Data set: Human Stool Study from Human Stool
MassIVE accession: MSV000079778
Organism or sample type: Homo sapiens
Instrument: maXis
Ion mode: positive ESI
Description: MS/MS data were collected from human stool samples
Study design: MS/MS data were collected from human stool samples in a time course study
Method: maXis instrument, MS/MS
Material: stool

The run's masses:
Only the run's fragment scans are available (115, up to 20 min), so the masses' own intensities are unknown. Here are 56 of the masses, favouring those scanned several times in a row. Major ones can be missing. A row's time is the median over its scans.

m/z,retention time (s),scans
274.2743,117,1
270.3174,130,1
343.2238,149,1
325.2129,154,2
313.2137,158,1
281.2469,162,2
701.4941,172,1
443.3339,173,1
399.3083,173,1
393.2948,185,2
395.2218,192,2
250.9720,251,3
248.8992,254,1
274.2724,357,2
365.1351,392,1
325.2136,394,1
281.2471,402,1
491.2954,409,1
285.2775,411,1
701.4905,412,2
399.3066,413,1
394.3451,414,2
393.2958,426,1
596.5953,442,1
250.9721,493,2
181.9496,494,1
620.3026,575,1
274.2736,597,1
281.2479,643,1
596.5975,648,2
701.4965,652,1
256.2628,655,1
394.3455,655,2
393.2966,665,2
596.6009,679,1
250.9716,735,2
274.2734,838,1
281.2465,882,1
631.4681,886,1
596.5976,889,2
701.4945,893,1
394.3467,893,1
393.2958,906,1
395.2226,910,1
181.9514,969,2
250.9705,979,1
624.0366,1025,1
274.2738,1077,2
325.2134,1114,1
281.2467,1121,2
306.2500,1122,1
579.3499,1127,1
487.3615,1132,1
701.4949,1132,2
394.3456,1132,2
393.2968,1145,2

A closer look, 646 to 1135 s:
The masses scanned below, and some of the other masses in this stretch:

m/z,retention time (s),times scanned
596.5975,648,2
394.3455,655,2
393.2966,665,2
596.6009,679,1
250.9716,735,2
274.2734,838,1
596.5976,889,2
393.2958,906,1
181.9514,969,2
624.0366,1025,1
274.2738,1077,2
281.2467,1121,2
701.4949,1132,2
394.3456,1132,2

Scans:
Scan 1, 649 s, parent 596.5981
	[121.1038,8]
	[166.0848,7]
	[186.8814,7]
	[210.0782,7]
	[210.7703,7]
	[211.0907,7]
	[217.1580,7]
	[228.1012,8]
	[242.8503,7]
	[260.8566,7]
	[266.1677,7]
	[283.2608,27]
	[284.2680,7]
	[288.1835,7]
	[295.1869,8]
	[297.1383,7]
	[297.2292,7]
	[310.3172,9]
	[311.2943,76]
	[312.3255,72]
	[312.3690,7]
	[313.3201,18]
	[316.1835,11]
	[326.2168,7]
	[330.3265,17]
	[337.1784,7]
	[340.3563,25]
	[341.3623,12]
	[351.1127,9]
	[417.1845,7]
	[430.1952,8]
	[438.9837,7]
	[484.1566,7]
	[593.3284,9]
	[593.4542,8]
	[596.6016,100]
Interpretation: Tentative composition C38H78NO3+. Estimated probability 0.58.
Annotated peaks:
- 283.2608 C18H35O2+
- 311.2943 C20H39O2+
- 312.3255 C20H42NO+
- 340.3563 C22H46NO+
- 596.6016 C38H78NO3+ precursor

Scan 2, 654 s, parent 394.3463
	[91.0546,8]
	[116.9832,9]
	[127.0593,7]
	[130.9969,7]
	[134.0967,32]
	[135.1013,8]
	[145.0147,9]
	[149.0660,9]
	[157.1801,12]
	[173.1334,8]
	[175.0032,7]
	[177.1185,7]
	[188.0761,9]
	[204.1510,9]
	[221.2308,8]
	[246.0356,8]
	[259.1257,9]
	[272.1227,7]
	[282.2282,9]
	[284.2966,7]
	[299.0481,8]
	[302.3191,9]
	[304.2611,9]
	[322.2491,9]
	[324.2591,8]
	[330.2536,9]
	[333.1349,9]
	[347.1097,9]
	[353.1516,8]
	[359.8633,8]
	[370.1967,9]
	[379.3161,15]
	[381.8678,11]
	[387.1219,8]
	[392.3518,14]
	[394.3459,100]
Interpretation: Tentative composition C28H44N+. This spectrum alone may not be enough to confirm it.

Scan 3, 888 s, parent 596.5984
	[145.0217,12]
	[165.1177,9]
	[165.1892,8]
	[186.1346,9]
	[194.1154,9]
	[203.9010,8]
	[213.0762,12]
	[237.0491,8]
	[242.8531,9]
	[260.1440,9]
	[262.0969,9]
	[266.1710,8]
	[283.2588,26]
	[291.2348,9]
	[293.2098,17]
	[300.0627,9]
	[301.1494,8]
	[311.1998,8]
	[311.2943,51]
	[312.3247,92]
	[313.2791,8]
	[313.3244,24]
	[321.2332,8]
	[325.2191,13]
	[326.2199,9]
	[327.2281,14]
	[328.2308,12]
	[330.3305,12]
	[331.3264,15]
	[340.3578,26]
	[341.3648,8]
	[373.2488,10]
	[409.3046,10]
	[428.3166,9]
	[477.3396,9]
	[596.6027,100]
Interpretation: Tentative composition C38H78NO3+.

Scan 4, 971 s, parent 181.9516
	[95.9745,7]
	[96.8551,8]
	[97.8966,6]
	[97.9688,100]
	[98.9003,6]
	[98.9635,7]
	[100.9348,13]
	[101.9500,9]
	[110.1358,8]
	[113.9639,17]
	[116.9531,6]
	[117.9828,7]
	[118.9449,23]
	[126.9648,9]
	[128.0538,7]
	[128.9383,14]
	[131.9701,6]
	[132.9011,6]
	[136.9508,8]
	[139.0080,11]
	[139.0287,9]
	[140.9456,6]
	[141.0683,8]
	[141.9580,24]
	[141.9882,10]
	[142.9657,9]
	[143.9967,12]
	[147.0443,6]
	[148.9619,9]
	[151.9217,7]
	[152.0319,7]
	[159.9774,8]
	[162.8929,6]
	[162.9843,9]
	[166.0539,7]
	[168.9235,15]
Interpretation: Reads as inorganic or metal-containing ion. This scan alone may not settle the call. Estimated probability 0.72.

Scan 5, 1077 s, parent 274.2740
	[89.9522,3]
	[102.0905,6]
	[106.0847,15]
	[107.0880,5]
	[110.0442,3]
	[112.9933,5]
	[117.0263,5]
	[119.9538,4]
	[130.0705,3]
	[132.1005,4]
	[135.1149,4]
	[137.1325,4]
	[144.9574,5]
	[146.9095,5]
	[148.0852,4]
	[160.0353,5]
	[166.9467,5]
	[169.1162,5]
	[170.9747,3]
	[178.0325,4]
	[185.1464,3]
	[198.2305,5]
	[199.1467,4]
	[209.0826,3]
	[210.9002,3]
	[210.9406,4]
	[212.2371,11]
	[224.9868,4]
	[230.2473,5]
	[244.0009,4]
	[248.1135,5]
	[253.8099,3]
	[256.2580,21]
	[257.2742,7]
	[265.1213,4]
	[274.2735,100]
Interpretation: Tentative composition C16H36NO2+.

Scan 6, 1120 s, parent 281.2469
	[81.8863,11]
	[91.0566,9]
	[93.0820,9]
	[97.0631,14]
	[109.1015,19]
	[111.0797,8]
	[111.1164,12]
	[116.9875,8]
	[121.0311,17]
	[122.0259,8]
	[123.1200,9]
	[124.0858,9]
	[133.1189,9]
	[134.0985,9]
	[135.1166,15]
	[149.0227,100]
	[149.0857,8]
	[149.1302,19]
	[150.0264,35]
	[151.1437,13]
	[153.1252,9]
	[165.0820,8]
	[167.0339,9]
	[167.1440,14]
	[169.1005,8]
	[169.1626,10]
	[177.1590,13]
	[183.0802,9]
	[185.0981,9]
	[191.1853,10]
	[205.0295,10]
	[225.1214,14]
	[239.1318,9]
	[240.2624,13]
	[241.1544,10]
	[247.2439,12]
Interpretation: Fragments with one fitting formula: 111.1164 C8H15+. No formula scored well. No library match.

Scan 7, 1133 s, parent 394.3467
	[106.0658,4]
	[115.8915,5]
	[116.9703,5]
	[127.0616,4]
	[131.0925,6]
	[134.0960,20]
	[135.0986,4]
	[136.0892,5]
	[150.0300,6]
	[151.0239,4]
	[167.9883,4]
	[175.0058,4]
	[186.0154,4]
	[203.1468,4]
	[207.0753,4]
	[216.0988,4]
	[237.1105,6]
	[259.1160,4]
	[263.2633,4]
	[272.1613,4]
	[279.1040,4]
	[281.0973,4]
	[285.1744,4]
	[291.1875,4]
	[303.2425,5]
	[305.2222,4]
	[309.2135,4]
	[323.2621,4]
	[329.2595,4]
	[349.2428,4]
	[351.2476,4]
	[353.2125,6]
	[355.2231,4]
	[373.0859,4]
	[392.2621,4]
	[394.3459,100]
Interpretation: Tentative composition C28H44N+. This scan alone may not settle the call.

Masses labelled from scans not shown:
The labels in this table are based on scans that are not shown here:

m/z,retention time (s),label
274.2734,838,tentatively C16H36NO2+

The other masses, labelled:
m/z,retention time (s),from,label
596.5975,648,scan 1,tentatively C38H78NO3+
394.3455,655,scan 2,tentatively C28H44N+
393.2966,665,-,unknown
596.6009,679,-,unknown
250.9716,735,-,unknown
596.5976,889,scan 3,tentatively C38H78NO3+
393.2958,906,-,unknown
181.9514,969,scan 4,probably an inorganic or metal-containing ion
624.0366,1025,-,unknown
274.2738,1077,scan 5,tentatively C16H36NO2+
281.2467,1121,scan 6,unknown
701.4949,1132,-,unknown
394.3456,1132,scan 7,tentatively C28H44N+